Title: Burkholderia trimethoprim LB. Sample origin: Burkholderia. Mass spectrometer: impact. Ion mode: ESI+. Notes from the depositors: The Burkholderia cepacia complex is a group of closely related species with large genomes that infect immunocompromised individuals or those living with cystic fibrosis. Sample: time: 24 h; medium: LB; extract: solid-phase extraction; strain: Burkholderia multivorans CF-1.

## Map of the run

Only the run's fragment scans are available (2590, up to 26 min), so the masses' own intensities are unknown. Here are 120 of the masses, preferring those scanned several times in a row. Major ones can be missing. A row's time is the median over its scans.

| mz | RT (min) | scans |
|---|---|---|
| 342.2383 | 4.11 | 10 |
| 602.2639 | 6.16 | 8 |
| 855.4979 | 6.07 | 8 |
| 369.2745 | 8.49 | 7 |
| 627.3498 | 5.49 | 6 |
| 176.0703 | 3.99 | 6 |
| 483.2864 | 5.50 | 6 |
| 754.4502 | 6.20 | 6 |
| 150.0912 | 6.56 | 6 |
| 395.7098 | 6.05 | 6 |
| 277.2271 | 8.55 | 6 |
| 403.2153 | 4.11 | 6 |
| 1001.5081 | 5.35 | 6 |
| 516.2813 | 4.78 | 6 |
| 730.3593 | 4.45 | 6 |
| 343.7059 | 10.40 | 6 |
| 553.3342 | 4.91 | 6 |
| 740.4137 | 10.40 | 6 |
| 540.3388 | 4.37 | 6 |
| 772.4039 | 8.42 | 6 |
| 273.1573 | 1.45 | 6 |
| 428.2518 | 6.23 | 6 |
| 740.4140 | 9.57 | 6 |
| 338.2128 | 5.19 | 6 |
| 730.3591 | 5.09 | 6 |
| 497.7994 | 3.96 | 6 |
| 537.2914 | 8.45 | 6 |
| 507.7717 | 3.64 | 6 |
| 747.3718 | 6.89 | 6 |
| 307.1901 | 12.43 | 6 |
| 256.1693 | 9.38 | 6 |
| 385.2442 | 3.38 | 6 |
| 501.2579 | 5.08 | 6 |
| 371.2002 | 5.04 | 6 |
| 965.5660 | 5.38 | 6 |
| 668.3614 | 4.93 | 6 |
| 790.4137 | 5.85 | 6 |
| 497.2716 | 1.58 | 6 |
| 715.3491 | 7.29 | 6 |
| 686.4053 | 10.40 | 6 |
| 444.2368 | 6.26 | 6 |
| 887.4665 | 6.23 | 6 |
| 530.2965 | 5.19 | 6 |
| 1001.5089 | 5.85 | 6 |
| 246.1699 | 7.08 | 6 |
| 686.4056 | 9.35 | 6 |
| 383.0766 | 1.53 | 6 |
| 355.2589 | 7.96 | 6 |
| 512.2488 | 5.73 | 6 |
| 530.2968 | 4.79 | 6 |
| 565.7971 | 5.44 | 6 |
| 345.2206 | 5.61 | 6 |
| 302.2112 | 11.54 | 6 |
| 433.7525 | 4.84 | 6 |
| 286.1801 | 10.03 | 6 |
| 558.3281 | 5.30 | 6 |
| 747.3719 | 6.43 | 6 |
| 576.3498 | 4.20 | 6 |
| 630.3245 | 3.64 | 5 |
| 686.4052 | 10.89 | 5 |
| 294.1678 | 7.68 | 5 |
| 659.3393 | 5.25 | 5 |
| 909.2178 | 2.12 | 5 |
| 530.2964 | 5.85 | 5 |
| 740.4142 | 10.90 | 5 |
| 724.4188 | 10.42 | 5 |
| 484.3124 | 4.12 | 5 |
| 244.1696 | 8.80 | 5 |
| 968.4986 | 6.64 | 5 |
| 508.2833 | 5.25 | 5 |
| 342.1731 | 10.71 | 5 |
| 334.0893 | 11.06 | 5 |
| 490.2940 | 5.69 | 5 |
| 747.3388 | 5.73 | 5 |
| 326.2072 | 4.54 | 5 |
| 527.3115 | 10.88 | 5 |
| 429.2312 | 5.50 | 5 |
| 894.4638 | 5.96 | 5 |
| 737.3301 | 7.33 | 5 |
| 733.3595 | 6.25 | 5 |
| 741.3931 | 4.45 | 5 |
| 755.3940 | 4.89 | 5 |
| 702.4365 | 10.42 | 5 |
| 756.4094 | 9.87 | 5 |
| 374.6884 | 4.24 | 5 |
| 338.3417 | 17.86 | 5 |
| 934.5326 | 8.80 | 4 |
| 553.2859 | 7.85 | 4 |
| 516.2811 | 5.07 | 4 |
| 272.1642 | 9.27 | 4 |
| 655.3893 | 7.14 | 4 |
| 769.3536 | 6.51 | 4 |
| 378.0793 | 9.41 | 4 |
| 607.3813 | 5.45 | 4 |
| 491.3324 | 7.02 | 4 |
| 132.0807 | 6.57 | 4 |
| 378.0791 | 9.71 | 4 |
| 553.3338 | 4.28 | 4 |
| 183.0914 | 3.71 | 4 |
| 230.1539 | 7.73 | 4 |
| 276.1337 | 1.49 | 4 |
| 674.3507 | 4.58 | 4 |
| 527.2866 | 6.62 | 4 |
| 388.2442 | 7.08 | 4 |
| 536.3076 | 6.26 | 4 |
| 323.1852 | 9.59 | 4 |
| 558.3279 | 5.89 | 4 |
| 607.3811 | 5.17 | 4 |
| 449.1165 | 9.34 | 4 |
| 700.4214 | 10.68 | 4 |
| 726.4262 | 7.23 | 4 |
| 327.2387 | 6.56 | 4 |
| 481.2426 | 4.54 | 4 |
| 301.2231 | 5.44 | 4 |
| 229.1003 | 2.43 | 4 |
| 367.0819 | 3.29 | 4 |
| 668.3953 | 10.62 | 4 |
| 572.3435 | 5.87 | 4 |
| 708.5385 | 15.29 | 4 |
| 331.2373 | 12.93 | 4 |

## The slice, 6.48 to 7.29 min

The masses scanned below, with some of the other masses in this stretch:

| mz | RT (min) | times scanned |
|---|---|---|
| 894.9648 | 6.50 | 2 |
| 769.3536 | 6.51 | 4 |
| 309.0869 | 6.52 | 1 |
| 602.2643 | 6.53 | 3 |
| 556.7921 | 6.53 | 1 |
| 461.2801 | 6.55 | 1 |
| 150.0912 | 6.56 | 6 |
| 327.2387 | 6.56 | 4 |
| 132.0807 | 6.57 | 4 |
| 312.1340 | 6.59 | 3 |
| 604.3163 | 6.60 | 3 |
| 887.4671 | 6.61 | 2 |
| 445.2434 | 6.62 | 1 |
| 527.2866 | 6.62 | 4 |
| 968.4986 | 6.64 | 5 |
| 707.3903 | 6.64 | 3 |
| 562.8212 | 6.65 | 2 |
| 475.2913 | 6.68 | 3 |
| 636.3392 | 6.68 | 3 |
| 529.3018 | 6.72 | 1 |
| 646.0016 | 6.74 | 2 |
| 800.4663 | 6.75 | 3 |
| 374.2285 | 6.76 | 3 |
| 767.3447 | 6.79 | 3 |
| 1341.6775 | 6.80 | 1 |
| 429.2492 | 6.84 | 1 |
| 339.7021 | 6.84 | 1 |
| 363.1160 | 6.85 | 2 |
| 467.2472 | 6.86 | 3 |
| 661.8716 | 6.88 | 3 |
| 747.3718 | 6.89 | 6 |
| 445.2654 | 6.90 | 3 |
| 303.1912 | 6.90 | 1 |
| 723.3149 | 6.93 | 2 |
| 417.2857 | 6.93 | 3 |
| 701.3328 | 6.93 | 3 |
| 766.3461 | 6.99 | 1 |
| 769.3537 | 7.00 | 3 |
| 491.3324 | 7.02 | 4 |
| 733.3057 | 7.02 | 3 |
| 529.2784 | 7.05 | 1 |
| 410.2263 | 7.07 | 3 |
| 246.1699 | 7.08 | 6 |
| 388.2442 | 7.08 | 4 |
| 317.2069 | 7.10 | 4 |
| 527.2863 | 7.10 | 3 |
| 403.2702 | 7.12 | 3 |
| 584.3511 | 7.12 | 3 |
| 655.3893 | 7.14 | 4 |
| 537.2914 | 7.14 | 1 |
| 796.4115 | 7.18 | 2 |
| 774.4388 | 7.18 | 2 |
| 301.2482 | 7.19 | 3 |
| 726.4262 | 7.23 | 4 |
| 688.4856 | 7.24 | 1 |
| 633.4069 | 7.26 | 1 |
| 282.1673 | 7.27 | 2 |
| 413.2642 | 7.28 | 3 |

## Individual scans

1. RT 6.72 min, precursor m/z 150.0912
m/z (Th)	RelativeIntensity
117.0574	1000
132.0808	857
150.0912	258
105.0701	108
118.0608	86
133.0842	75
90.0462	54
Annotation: Ion formula C9H12NO+; adduct and structure open. May be an in-source fragment.
Annotated peaks: 105.0701 = C8H9+ | 117.0574 = C8H7N+• | 132.0808 = C9H10N+ | 150.0912 = C9H12NO+ (precursor)

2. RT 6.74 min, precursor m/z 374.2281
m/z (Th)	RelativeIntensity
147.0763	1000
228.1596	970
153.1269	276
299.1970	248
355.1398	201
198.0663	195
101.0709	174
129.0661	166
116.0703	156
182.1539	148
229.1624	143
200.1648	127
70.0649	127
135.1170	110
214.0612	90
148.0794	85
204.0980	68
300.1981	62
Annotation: C17H32N3O6+; most likely C17H31N3O6 as [M+H]+. No structure assigned.
Ranked candidates for C17H31N3O6 [M+H]+: 18% CCCCCCCC(O)CC(=O)NCC(=O)NC(C)C(=O)NCC(=O)O (in silico) | 82% other
Annotated peaks: 70.0649 = C4H8N+ | 101.0709 = C4H9N2O+ | 116.0703 = C5H10NO2+ | 129.0661 = C5H9N2O2+ | 135.1170 = C10H15+ | 147.0763 = C5H11N2O3+ | 153.1269 = C10H17O+ | 182.1539 = C11H20NO+ | 198.0663 = C11H8N3O+ | 200.1648 = C11H22NO2+ | 204.0980 = C7H14N3O4+ | 228.1596 = C12H22NO3+ | 299.1970 = C15H27N2O4+

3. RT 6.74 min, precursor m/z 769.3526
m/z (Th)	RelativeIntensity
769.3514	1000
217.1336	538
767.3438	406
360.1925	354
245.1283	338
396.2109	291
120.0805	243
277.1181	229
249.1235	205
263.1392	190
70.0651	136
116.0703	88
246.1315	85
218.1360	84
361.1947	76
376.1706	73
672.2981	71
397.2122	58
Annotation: C39H50N6NaO9+; most likely C39H50N6O9 as [M+Na]+. No structure assigned. Likely class: Polypeptides. Another ion of the same compound would help confirm this.
Annotated peaks: 70.0651 = C4H8N+ | 116.0703 = C5H10NO2+ | 120.0805 = C8H10N+ | 217.1336 = C13H17N2O+ | 245.1283 = C14H17N2O2+ | 249.1235 = C13H17N2O3+ | 263.1392 = C14H19N2O3+ | 277.1181 = C14H17N2O4+ | 396.2109 = C17H31N3NaO6+ | 672.2981 = C34H43N5NaO8+ | 769.3514 = C39H50N6NaO9+ (precursor)

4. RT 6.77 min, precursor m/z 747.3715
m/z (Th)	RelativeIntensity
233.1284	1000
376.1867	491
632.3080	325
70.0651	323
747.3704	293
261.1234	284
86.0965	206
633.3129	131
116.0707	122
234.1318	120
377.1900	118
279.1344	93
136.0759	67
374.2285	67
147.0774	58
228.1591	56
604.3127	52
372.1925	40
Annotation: C39H51N6O9+; most likely C39H50N6O9 as [M+H]+. No structure assigned. Likely class: Polypeptides.
Ranked candidates for C39H50N6O9 [M+H]+: 16% CC(C)CC(NC(=O)C(Cc1ccccc1)NC(=O)C1CCC(=O)N1)C(=O)N1CCCC1C(=O)NC(Cc1ccc(O)cc1)C(=O)N1CCCC1C(=O)O (in silico) | 84% other
Annotated peaks: 70.0651 = C4H8N+ | 86.0965 = C5H12N+ | 116.0707 = C5H10NO2+ | 136.0759 = C8H10NO+ | 228.1591 = C12H22NO3+ | 233.1284 = C13H17N2O2+ | 261.1234 = C14H17N2O3+ | 372.1925 = C20H26N3O4+ | 374.2285 = C17H32N3O6+ | 376.1867 = C19H26N3O5+ | 604.3127 = C33H42N5O6+ | 632.3080 = C34H42N5O7+ | 747.3704 = C39H51N6O9+ (precursor)

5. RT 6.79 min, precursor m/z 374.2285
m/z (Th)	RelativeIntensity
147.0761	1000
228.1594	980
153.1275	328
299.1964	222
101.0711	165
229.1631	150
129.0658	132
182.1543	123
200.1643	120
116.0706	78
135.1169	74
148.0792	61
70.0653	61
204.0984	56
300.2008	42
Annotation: C17H32N3O6+; most likely C17H31N3O6 as [M+H]+. No structure assigned.
Ranked candidates for C17H31N3O6 [M+H]+: 18% CCCCCCCC(O)CC(=O)NCC(=O)NC(C)C(=O)NCC(=O)O (in silico) | 82% other
Annotated peaks: 70.0653 = C4H8N+ | 101.0711 = C4H9N2O+ | 116.0706 = C5H10NO2+ | 129.0658 = C5H9N2O2+ | 135.1169 = C10H15+ | 147.0761 = C5H11N2O3+ | 153.1275 = C10H17O+ | 182.1543 = C11H20NO+ | 200.1643 = C11H22NO2+ | 204.0984 = C7H14N3O4+ | 228.1594 = C12H22NO3+ | 299.1964 = C15H27N2O4+

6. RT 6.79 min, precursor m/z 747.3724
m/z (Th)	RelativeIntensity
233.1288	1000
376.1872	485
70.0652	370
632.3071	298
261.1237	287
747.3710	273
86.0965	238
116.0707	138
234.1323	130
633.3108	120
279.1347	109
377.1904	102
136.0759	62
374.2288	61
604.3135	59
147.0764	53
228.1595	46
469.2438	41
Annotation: C39H51N6O9+; most likely C39H50N6O9 as [M+H]+. No structure assigned. Likely class: Polypeptides.
Ranked candidates for C39H50N6O9 [M+H]+: 16% CC(C)CC(NC(=O)C(Cc1ccccc1)NC(=O)C1CCC(=O)N1)C(=O)N1CCCC1C(=O)NC(Cc1ccc(O)cc1)C(=O)N1CCCC1C(=O)O (in silico) | 84% other
Annotated peaks: 70.0652 = C4H8N+ | 86.0965 = C5H12N+ | 116.0707 = C5H10NO2+ | 136.0759 = C8H10NO+ | 147.0764 = C5H11N2O3+ | 228.1595 = C12H22NO3+ | 233.1288 = C13H17N2O2+ | 261.1237 = C14H17N2O3+ | 374.2288 = C17H32N3O6+ | 376.1872 = C19H26N3O5+ | 604.3135 = C33H42N5O6+ | 632.3071 = C34H42N5O7+ | 747.3710 = C39H51N6O9+ (precursor)

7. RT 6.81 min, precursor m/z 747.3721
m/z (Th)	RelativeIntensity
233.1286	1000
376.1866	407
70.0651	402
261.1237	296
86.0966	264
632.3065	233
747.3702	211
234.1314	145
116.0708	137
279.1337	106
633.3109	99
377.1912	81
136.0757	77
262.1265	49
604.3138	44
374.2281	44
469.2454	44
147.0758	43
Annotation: C39H51N6O9+; most likely C39H50N6O9 as [M+H]+. No structure assigned. Likely class: Polypeptides.
Ranked candidates for C39H50N6O9 [M+H]+: 16% CC(C)CC(NC(=O)C(Cc1ccccc1)NC(=O)C1CCC(=O)N1)C(=O)N1CCCC1C(=O)NC(Cc1ccc(O)cc1)C(=O)N1CCCC1C(=O)O (in silico) | 84% other
Annotated peaks: 70.0651 = C4H8N+ | 86.0966 = C5H12N+ | 116.0708 = C5H10NO2+ | 136.0757 = C8H10NO+ | 147.0758 = C5H11N2O3+ | 233.1286 = C13H17N2O2+ | 261.1237 = C14H17N2O3+ | 279.1337 = C14H19N2O4+ | 374.2281 = C17H32N3O6+ | 376.1866 = C19H26N3O5+ | 632.3065 = C34H42N5O7+ | 747.3702 = C39H51N6O9+ (precursor)

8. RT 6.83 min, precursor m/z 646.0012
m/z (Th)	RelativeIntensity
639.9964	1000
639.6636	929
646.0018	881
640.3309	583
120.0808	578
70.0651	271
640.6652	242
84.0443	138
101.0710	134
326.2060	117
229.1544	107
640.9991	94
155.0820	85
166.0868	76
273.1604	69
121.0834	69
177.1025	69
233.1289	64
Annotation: Fragments with one fitting formula: 120.0808 C8H10N+, 101.0710 C4H9N2O+, 84.0443 C4H6NO+, 70.0651 C4H8N+. Often a marker: 120.0808 (phenylalanine immonium), 70.0651 (proline immonium); isomers are possible.

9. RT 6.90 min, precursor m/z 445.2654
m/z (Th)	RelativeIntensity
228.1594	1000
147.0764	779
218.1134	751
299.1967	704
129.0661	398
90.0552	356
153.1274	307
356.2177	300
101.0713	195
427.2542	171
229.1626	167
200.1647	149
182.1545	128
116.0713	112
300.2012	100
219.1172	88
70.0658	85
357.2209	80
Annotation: C20H37N4O7+; most likely C20H36N4O7 as [M+H]+. No structure assigned. Likely class: Polypeptides.
Ranked candidates for C20H36N4O7 [M+H]+: 15% CCCCCCCC(O)CC(=O)NCC(=O)NC(C)C(=O)NCC(=O)NC(C)C(=O)O (in silico) | 85% other
Annotated peaks: 70.0658 = C4H8N+ | 90.0552 = C3H8NO2+ | 101.0713 = C4H9N2O+ | 116.0713 = C5H10NO2+ | 129.0661 = C5H9N2O2+ | 147.0764 = C5H11N2O3+ | 153.1274 = C10H17O+ | 182.1545 = C11H20NO+ | 200.1647 = C11H22NO2+ | 218.1134 = C8H16N3O4+ | 228.1594 = C12H22NO3+ | 299.1967 = C15H27N2O4+ | 356.2177 = C17H30N3O5+ | 427.2542 = C20H35N4O6+

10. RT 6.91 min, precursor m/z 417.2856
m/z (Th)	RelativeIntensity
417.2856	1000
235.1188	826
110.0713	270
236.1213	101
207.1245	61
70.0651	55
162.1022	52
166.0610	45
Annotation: Ion formula C23H37N4O3+; adduct and structure open.
Ranked candidates for C23H38N4O4 [M+H-H2O]+: 23% CCCCCCCCCCCC(=O)NC(Cc1cnc[nH]1)C(=O)N1CCCC1C(=O)O (in silico) | 77% other
Annotated peaks: 70.0651 = C4H8N+ | 110.0713 = C5H8N3+ | 162.1022 = C9H12N3+ | 166.0610 = C7H8N3O2+ | 207.1245 = C10H15N4O+ | 235.1188 = C11H15N4O2+ | 417.2856 = C23H37N4O3+ (precursor)

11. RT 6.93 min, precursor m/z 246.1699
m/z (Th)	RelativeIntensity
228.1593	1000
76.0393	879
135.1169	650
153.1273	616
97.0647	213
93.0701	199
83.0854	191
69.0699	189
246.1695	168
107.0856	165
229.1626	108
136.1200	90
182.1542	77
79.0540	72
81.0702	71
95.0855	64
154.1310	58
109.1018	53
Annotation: 3-hydroxydecanoyl glycine, C12H23NO4, [M+H]+, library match (level 2). SMILES CCCCCCCC(O)CC(=O)NCC(=O)O.
Annotated peaks: 69.0699 = C5H9+ | 76.0393 = C2H6NO2+ | 79.0540 = C6H7+ | 81.0702 = C6H9+ | 83.0854 = C6H11+ | 93.0701 = C7H9+ | 95.0855 = C7H11+ | 97.0647 = C6H9O+ | 107.0856 = C8H11+ | 109.1018 = C8H13+ | 135.1169 = C10H15+ | 153.1273 = C10H17O+ | 182.1542 = C11H20NO+ | 228.1593 = C12H22NO3+ | 246.1695 = C12H24NO4+ (precursor)

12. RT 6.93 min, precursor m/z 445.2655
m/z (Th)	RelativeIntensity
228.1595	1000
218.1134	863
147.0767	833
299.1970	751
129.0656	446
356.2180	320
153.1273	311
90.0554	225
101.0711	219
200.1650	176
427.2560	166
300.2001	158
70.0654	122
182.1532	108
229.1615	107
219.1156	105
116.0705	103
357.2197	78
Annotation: C20H37N4O7+; most likely C20H36N4O7 as [M+H]+. No structure assigned. Likely class: Polypeptides.
Ranked candidates for C20H36N4O7 [M+H]+: 15% CCCCCCCC(O)CC(=O)NCC(=O)NC(C)C(=O)NCC(=O)NC(C)C(=O)O (in silico) | 85% other
Annotated peaks: 70.0654 = C4H8N+ | 90.0554 = C3H8NO2+ | 101.0711 = C4H9N2O+ | 116.0705 = C5H10NO2+ | 129.0656 = C5H9N2O2+ | 147.0767 = C5H11N2O3+ | 153.1273 = C10H17O+ | 182.1532 = C11H20NO+ | 200.1650 = C11H22NO2+ | 218.1134 = C8H16N3O4+ | 228.1595 = C12H22NO3+ | 299.1970 = C15H27N2O4+ | 356.2180 = C17H30N3O5+ | 427.2560 = C20H35N4O6+

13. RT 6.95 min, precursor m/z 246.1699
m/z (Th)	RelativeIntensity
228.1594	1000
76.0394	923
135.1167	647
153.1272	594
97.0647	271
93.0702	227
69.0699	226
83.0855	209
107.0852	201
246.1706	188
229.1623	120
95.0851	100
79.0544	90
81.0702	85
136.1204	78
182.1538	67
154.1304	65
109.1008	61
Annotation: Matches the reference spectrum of 3-hydroxydecanoyl glycine. Formula C12H23NO4, ion [M+H]+, structure CCCCCCCC(O)CC(=O)NCC(=O)O.
Annotated peaks: 69.0699 = C5H9+ | 76.0394 = C2H6NO2+ | 79.0544 = C6H7+ | 81.0702 = C6H9+ | 83.0855 = C6H11+ | 93.0702 = C7H9+ | 95.0851 = C7H11+ | 97.0647 = C6H9O+ | 107.0852 = C8H11+ | 109.1008 = C8H13+ | 135.1167 = C10H15+ | 153.1272 = C10H17O+ | 182.1538 = C11H20NO+ | 228.1594 = C12H22NO3+ | 246.1706 = C12H24NO4+ (precursor)

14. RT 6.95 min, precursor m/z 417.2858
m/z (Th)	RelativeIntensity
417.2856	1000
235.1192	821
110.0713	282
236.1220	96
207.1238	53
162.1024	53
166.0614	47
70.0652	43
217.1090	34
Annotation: Ion formula C23H37N4O3+; adduct and structure open.
Ranked candidates for C23H38N4O4 [M+H-H2O]+: 23% CCCCCCCCCCCC(=O)NC(Cc1cnc[nH]1)C(=O)N1CCCC1C(=O)O (in silico) | 77% other
Annotated peaks: 70.0652 = C4H8N+ | 110.0713 = C5H8N3+ | 162.1024 = C9H12N3+ | 166.0614 = C7H8N3O2+ | 207.1238 = C10H15N4O+ | 217.1090 = C11H13N4O+ | 235.1192 = C11H15N4O2+ | 417.2856 = C23H37N4O3+ (precursor)

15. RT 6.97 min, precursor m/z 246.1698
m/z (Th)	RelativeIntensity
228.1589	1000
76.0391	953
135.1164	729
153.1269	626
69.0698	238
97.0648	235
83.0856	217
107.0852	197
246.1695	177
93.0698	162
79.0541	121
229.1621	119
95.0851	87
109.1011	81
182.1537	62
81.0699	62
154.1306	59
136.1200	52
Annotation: Putatively 3-hydroxydecanoyl glycine (C12H23NO4, [M+H]+): CCCCCCCC(O)CC(=O)NCC(=O)O.
Annotated peaks: 69.0698 = C5H9+ | 76.0391 = C2H6NO2+ | 79.0541 = C6H7+ | 81.0699 = C6H9+ | 83.0856 = C6H11+ | 93.0698 = C7H9+ | 95.0851 = C7H11+ | 97.0648 = C6H9O+ | 107.0852 = C8H11+ | 109.1011 = C8H13+ | 135.1164 = C10H15+ | 153.1269 = C10H17O+ | 182.1537 = C11H20NO+ | 228.1589 = C12H22NO3+ | 246.1695 = C12H24NO4+ (precursor)

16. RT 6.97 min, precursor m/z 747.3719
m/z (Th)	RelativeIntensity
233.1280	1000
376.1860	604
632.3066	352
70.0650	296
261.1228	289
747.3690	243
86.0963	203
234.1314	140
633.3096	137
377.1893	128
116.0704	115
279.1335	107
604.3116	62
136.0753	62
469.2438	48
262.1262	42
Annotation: C39H51N6O9+; most likely C39H50N6O9 as [M+H]+. No structure assigned. Likely class: Polypeptides.
Ranked candidates for C39H50N6O9 [M+H]+: 16% CC(C)CC(NC(=O)C(Cc1ccccc1)NC(=O)C1CCC(=O)N1)C(=O)N1CCCC1C(=O)NC(Cc1ccc(O)cc1)C(=O)N1CCCC1C(=O)O (in silico) | 84% other
Annotated peaks: 70.0650 = C4H8N+ | 86.0963 = C5H12N+ | 116.0704 = C5H10NO2+ | 136.0753 = C8H10NO+ | 233.1280 = C13H17N2O2+ | 261.1228 = C14H17N2O3+ | 279.1335 = C14H19N2O4+ | 376.1860 = C19H26N3O5+ | 604.3116 = C33H42N5O6+ | 632.3066 = C34H42N5O7+ | 747.3690 = C39H51N6O9+ (precursor)

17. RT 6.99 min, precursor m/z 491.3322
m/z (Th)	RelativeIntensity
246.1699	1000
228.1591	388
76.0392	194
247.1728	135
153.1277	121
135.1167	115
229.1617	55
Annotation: Elutes with scan 11, and the two masses fit one molecule, C12H23NO4, as [M+H]+ there and [2M+H]+ here. That would make the ion C24H47N2O8+.
Annotated peaks: 76.0392 = C2H6NO2+ | 135.1167 = C10H15+ | 153.1277 = C10H17O+ | 228.1591 = C12H22NO3+ | 246.1699 = C12H24NO4+

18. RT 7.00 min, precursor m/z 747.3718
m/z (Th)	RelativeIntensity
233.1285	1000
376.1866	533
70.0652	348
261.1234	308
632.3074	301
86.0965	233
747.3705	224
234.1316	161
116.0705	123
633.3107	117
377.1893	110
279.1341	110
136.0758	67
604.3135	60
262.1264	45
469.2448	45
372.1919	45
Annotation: C39H51N6O9+; most likely C39H50N6O9 as [M+H]+. No structure assigned. Likely class: Polypeptides.
Ranked candidates for C39H50N6O9 [M+H]+: 16% CC(C)CC(NC(=O)C(Cc1ccccc1)NC(=O)C1CCC(=O)N1)C(=O)N1CCCC1C(=O)NC(Cc1ccc(O)cc1)C(=O)N1CCCC1C(=O)O (in silico) | 84% other
Annotated peaks: 70.0652 = C4H8N+ | 86.0965 = C5H12N+ | 116.0705 = C5H10NO2+ | 136.0758 = C8H10NO+ | 233.1285 = C13H17N2O2+ | 261.1234 = C14H17N2O3+ | 372.1919 = C20H26N3O4+ | 376.1866 = C19H26N3O5+ | 469.2448 = C25H33N4O5+ | 604.3135 = C33H42N5O6+ | 632.3074 = C34H42N5O7+ | 747.3705 = C39H51N6O9+ (precursor)

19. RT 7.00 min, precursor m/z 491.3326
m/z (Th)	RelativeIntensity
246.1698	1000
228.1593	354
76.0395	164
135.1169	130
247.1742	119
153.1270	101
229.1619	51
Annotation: Comes out with scan 11, and together they fit one molecule, C12H23NO4, as [M+H]+ there and [2M+H]+ here. So this ion is probably C24H47N2O8+.
Annotated peaks: 76.0395 = C2H6NO2+ | 135.1169 = C10H15+ | 153.1270 = C10H17O+ | 228.1593 = C12H22NO3+ | 246.1698 = C12H24NO4+

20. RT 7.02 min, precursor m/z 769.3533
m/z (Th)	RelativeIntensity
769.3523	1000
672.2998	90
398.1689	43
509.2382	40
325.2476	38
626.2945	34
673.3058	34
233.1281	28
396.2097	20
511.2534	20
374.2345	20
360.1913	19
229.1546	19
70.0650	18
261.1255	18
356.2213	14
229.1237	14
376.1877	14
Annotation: C39H50N6NaO9+; most likely C39H50N6O9 as [M+Na]+. No structure assigned. Likely class: Polypeptides. Another ion of the same compound would help confirm this.
Annotated peaks: 70.0650 = C4H8N+ | 229.1546 = C11H21N2O3+ | 233.1281 = C13H17N2O2+ | 261.1255 = C17H18NaO+ | 325.2476 = C18H33N2O3+ | 356.2213 = C22H30NO3+ | 360.1913 = C19H26N3O4+ | 374.2345 = C23H28N5+ | 398.1689 = C19H25N3NaO5+ | 626.2945 = C33H41N5NaO6+ | 672.2998 = C34H43N5NaO8+ | 769.3523 = C39H50N6NaO9+ (precursor)

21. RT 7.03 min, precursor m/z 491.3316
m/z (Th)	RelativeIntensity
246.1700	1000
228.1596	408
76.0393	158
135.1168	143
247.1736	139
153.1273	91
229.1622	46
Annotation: Elutes with scan 11, and the two masses fit one molecule, C12H23NO4, as [M+H]+ there and [2M+H]+ here. The ion is then C24H47N2O8+.
Annotated peaks: 76.0393 = C2H6NO2+ | 135.1168 = C10H15+ | 153.1273 = C10H17O+ | 228.1596 = C12H22NO3+ | 246.1700 = C12H24NO4+

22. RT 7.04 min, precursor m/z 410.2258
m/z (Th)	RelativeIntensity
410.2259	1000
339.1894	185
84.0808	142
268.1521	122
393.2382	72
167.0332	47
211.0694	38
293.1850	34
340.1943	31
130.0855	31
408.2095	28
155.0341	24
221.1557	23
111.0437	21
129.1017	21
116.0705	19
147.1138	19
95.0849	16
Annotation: C18H33N3NaO6+; most likely C18H33N3O6 as [M+Na]+. No structure assigned. Likely class: Carboxylic acids and derivatives.
Annotated peaks: 84.0808 = C5H10N+ | 95.0849 = C7H11+ | 111.0437 = C6H7O2+ | 116.0705 = C5H10NO2+ | 129.1017 = C6H13N2O+ | 130.0855 = C6H12NO2+ | 155.0341 = C7H7O4+ | 167.0332 = C8H7O4+ | 211.0694 = C7H12N2NaO4+ | 268.1521 = C12H23NNaO4+ | 293.1850 = C16H25N2O3+ | 339.1894 = C15H28N2NaO5+ | 410.2259 = C18H33N3NaO6+ (precursor)

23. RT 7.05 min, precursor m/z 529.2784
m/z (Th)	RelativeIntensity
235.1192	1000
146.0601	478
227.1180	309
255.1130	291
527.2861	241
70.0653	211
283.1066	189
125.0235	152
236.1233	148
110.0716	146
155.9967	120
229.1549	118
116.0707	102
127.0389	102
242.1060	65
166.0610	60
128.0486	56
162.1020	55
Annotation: Fragments with one fitting formula: 162.1020 C9H12N3+, 127.0389 C6H7O3+, 125.0235 C6H5O3+, 116.0707 C5H10NO2+, 110.0716 C5H8N3+, 70.0653 C4H8N+. Often a marker: 70.0653 (proline immonium); isomers are possible.

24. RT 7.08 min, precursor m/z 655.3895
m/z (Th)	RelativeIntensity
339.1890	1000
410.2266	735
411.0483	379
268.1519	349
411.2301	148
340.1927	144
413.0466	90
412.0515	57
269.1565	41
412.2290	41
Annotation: Ion formula C30H56N4NaO10+; adduct and structure open. A better scan would help confirm this.
Annotated peaks: 268.1519 = C12H23NNaO4+ | 339.1890 = C15H28N2NaO5+ | 410.2266 = C18H33N3NaO6+

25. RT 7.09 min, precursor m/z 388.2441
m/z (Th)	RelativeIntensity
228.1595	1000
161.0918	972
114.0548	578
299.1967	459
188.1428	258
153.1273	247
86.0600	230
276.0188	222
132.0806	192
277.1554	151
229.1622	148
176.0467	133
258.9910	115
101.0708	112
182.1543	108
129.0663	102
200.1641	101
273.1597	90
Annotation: Appears at about the same time as scan 22, and the two masses fit one molecule, C18H33N3O6, as [M+Na]+ there and [M+H]+ here. That would make the ion C18H34N3O6+.
Ranked candidates for C18H33N3O6 [M+H]+: 19% CCCCCCCC(O)CC(=O)NCC(=O)NC(C)C(=O)NC(C)C(=O)O (in silico) | 81% other
Annotated peaks: 86.0600 = C4H8NO+ | 101.0708 = C4H9N2O+ | 114.0548 = C5H8NO2+ | 129.0663 = C5H9N2O2+ | 132.0806 = C9H10N+ | 153.1273 = C10H17O+ | 161.0918 = C6H13N2O3+ | 176.0467 = C10H8O3+• | 182.1543 = C11H20NO+ | 188.1428 = C13H18N+ | 200.1641 = C11H22NO2+ | 228.1595 = C12H22NO3+ | 273.1597 = C16H21N2O2+ | 277.1554 = C15H21N2O3+ | 299.1967 = C15H27N2O4+

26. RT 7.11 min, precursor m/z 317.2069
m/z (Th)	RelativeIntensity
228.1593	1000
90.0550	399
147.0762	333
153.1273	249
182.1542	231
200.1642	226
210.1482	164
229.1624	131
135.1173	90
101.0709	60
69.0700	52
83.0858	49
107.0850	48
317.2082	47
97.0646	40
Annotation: C15H29N2O5+; most likely C15H28N2O5 as [M+H]+. No structure assigned. Likely class: Carboxylic acids and derivatives.
Ranked candidates for C15H28N2O5 [M+H]+: 21% CCCCCCCC(O)CC(=O)NCC(=O)NC(C)C(=O)O (in silico) | 79% other
Annotated peaks: 69.0700 = C5H9+ | 83.0858 = C6H11+ | 90.0550 = C3H8NO2+ | 97.0646 = C6H9O+ | 101.0709 = C4H9N2O+ | 107.0850 = C8H11+ | 135.1173 = C10H15+ | 147.0762 = C5H11N2O3+ | 153.1273 = C10H17O+ | 182.1542 = C11H20NO+ | 200.1642 = C11H22NO2+ | 210.1482 = C12H20NO2+ | 228.1593 = C12H22NO3+ | 317.2082 = C15H29N2O5+ (precursor)

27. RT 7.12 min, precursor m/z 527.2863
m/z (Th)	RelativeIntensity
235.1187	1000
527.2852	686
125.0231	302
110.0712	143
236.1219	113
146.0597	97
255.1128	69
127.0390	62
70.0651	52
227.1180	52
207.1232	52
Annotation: Fragments with one fitting formula: 127.0390 C6H7O3+, 125.0231 C6H5O3+, 110.0712 C5H8N3+, 70.0651 C4H8N+.

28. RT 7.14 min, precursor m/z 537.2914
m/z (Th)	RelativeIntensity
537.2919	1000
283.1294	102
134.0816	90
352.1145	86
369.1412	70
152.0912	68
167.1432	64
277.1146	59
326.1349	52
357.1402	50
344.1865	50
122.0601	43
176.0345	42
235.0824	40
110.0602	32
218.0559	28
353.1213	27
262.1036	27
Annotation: Fragments with one fitting formula: 167.1432 C11H19O+, 122.0601 C7H8NO+, 110.0602 C6H8NO+.

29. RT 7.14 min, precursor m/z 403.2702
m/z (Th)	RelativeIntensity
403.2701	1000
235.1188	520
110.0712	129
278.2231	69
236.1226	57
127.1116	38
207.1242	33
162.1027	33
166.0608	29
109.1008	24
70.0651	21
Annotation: Tentative formulas, best first: C22H35N4O3+, score 0.77. The first would be C22H34N4O3 as [M+H]+. Assuming C22H35N4O3+: peaks explained: 278.2231 C16H28N3O+, 235.1188 C11H15N4O2+, 207.1242 C10H15N4O+, 166.0608 C7H8N3O2+, 162.1027 C9H12N3+, 127.1116 C8H15O+, 110.0712 C5H8N3+, 109.1008 C8H13+, 70.0651 C4H8N+.

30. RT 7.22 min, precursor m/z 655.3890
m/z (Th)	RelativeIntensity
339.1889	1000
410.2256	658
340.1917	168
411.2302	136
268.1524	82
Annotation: Comes out with scan 26, and together they fit one molecule, C15H28N2O5, as [M+H]+ there and [2M+Na]+ here. So this ion is probably C30H56N4NaO10+.
Annotated peaks: 268.1524 = C12H23NNaO4+ | 339.1889 = C15H28N2NaO5+ | 410.2256 = C18H33N3NaO6+

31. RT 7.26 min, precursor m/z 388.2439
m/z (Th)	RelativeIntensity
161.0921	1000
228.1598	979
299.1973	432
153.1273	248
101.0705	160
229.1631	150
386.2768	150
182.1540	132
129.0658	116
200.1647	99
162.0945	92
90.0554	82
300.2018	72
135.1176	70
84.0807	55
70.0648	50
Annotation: This mass peaks at the same time as that of scan 22, and together they fit one molecule, C18H33N3O6, as [M+Na]+ there and [M+H]+ here. The ion is then C18H34N3O6+.
Ranked candidates for C18H33N3O6 [M+H]+: 19% CCCCCCCC(O)CC(=O)NCC(=O)NC(C)C(=O)NC(C)C(=O)O (in silico) | 81% other
Annotated peaks: 70.0648 = C4H8N+ | 84.0807 = C5H10N+ | 90.0554 = C3H8NO2+ | 101.0705 = C4H9N2O+ | 129.0658 = C5H9N2O2+ | 135.1176 = C10H15+ | 153.1273 = C10H17O+ | 161.0921 = C6H13N2O3+ | 182.1540 = C11H20NO+ | 200.1647 = C11H22NO2+ | 228.1598 = C12H22NO3+ | 299.1973 = C15H27N2O4+

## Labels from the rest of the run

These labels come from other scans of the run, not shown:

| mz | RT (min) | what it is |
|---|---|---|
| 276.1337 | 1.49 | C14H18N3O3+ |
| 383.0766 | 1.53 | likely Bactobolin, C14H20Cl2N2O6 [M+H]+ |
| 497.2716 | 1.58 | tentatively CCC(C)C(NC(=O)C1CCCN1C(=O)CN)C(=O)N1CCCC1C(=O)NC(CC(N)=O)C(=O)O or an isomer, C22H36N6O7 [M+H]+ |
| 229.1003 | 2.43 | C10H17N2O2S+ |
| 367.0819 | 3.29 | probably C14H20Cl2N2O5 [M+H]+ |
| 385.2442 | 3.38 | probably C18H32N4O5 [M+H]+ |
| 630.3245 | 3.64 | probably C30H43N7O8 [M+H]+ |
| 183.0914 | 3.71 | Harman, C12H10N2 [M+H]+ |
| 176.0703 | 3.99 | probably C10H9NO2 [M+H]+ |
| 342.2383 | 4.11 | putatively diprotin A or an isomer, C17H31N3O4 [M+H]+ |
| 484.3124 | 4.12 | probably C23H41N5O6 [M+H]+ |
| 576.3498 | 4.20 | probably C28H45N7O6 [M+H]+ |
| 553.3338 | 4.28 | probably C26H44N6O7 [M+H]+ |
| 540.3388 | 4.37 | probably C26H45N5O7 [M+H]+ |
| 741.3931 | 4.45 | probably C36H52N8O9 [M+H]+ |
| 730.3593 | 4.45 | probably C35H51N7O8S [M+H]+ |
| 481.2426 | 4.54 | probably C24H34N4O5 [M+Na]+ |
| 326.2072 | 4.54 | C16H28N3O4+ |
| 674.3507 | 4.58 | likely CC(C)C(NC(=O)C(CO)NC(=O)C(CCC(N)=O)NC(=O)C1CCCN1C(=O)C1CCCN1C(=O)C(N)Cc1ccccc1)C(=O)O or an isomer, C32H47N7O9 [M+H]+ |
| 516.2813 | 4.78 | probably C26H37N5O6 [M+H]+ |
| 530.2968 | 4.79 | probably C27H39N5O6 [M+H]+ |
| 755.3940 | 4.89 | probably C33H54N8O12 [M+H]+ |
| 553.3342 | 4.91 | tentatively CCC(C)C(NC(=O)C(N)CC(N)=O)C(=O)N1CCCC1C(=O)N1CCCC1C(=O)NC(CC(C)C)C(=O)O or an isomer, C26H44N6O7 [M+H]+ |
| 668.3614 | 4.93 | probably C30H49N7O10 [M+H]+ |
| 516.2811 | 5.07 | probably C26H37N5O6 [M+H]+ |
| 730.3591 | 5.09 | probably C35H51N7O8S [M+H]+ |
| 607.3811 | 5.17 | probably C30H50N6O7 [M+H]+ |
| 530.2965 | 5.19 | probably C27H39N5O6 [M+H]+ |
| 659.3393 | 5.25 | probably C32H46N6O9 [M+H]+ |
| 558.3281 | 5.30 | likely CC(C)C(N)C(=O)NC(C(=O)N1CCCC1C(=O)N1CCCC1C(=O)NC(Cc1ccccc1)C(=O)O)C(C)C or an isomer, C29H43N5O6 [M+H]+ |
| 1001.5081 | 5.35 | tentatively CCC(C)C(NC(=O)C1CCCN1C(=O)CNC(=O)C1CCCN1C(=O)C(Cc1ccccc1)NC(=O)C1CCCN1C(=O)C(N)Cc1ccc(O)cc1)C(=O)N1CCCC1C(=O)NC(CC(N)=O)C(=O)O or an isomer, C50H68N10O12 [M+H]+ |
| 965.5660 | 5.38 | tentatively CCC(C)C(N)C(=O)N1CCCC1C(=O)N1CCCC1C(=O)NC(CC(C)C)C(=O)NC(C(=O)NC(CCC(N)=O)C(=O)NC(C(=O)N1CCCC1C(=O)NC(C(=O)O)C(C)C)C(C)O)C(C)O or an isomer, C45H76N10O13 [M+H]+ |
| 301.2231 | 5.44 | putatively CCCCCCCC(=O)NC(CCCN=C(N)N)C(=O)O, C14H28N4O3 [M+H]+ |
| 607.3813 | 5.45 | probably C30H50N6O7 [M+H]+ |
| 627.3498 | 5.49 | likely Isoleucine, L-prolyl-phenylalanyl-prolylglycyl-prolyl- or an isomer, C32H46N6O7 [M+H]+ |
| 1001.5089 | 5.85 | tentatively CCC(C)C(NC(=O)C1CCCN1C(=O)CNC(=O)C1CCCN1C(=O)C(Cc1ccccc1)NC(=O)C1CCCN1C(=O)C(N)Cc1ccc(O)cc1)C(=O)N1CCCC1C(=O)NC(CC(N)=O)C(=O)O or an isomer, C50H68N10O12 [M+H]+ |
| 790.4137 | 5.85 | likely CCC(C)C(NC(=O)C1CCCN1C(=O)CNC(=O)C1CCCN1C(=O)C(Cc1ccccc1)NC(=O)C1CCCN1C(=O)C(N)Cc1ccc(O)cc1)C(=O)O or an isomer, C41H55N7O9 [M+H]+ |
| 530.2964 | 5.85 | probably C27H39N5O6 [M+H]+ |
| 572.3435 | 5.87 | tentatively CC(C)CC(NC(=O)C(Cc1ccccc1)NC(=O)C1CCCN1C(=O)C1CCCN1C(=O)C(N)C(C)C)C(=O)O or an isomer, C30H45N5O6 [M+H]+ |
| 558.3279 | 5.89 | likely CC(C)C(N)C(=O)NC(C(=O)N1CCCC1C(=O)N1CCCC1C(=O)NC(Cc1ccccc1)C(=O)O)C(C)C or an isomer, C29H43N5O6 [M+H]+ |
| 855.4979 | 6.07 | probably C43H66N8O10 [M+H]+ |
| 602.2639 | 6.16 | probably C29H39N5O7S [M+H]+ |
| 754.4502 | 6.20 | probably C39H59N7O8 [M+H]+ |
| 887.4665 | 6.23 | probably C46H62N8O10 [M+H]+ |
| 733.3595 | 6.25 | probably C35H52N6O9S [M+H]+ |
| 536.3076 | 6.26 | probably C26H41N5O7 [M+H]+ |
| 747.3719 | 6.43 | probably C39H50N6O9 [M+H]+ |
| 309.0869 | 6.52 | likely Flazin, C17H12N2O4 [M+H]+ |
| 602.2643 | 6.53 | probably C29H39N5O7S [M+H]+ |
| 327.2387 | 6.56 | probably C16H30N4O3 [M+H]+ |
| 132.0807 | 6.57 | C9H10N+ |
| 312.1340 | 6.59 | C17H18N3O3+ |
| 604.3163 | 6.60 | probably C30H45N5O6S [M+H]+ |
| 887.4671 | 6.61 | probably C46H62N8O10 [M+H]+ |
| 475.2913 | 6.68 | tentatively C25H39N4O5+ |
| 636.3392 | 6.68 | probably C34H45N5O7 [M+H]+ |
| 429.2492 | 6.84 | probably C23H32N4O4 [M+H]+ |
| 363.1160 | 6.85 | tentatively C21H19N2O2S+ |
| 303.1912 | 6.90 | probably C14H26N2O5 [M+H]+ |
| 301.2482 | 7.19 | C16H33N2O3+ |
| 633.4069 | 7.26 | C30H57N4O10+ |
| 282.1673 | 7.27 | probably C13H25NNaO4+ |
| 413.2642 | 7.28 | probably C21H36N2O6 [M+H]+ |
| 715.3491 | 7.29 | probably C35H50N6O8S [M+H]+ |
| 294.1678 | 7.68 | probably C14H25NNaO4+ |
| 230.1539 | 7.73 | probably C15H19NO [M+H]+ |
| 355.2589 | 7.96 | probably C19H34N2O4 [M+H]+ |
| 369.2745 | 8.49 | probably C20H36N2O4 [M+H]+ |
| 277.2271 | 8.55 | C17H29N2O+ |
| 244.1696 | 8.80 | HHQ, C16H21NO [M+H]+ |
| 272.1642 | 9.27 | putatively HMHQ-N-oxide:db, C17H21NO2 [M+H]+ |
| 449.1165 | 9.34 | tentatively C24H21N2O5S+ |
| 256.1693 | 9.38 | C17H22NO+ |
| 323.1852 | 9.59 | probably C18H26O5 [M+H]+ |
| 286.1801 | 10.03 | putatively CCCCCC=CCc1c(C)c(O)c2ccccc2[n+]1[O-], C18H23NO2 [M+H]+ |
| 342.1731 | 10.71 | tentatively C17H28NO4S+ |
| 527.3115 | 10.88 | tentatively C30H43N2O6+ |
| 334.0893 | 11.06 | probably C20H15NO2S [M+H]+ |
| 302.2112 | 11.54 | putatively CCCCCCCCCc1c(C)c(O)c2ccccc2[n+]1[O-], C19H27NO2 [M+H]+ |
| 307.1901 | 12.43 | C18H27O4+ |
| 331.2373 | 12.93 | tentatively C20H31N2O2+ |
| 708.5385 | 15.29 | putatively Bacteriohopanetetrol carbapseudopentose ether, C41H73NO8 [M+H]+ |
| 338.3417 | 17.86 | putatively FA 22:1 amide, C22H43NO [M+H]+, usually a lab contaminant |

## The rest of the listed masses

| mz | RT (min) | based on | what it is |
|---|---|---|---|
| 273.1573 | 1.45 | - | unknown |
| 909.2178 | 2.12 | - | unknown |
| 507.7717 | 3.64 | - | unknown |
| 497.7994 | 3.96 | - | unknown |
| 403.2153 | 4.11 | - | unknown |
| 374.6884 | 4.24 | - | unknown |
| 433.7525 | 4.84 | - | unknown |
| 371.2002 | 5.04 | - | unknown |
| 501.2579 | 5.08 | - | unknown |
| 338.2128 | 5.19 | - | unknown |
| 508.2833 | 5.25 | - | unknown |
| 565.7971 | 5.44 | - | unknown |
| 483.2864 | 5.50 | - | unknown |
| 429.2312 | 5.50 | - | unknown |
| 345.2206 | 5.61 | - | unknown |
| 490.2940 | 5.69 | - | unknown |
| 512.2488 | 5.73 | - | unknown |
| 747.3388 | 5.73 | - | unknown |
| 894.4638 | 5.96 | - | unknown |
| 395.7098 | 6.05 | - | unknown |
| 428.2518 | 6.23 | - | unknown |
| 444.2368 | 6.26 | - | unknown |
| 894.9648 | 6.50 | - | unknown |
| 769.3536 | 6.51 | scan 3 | probably C39H50N6O9 [M+Na]+ |
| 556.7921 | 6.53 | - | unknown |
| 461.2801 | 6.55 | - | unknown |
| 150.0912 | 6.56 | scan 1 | C9H12NO+ |
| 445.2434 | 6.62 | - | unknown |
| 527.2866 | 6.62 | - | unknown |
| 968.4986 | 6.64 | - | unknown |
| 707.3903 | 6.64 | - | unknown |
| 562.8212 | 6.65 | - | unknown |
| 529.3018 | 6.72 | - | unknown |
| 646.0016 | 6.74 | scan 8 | unknown |
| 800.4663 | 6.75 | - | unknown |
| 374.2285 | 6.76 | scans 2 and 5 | probably C17H31N3O6 [M+H]+ |
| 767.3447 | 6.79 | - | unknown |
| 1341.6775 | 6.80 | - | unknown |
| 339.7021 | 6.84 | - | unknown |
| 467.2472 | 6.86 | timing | probably [M+Na]+ of the molecule that gives 445.2654 (C20H36N4O7) |
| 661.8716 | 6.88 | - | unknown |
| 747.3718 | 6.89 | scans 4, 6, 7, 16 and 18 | probably C39H50N6O9 [M+H]+ |
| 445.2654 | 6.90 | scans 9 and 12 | probably C20H36N4O7 [M+H]+ |
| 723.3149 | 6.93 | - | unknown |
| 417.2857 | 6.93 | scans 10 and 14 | C23H37N4O3+ |
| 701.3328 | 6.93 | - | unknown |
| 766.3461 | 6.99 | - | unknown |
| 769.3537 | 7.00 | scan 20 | probably C39H50N6O9 [M+Na]+ |
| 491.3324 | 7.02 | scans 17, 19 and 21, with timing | probably [2M+H]+ of the molecule that gives 246.1699 (putatively 3-hydroxydecanoyl glycine) |
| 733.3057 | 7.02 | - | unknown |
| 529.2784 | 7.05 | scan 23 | unknown |
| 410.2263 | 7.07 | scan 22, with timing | probably [M+Na]+ of the molecule that gives 388.2442 (C18H33N3O6) |
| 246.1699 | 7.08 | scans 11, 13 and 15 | putatively 3-hydroxydecanoyl glycine, C12H23NO4 [M+H]+ |
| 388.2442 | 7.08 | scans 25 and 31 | probably C18H33N3O6 [M+H]+ |
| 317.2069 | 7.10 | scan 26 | probably C15H28N2O5 [M+H]+ |
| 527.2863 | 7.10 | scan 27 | unknown |
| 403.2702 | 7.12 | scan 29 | unknown |
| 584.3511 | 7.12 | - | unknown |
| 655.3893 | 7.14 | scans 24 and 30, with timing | probably [2M+Na]+ of the molecule that gives 317.2069 (C15H28N2O5) |
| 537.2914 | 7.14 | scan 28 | unknown |
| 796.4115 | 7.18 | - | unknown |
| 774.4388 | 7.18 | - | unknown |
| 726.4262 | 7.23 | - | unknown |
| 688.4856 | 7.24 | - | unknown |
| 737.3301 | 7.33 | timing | probably [M+Na]+ of the molecule that gives 715.3491 (C35H50N6O8S) |
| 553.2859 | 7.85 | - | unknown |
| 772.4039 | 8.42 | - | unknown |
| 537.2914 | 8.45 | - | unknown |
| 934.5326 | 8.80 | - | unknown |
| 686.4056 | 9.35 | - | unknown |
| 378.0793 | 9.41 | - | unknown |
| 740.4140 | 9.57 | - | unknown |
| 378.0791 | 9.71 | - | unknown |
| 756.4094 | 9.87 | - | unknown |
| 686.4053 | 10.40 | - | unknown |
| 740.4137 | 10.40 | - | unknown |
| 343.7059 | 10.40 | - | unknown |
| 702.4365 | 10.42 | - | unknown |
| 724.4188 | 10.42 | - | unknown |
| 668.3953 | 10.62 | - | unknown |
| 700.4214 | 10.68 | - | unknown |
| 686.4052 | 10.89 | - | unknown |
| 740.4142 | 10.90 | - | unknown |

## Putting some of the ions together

- At 6.90 min, 2 masses probably come from one molecule, C20H36N4O7: 445.2654 [M+H]+ and 467.2472 [M+Na]+.
- At 7.08 min, 2 masses probably come from one molecule, putatively 3-hydroxydecanoyl glycine (C12H23NO4): 246.1699 [M+H]+ and 491.3324 [2M+H]+.
- At 7.08 min, 2 masses probably come from one molecule, C18H33N3O6: 388.2442 [M+H]+ and 410.2263 [M+Na]+.
- At 7.10 min, 2 masses probably come from one molecule, C15H28N2O5: 317.2069 [M+H]+ and 655.3893 [2M+Na]+.
- At 7.29 min, 2 masses probably come from one molecule, C35H50N6O8S: 715.3491 [M+H]+ and 737.3301 [M+Na]+.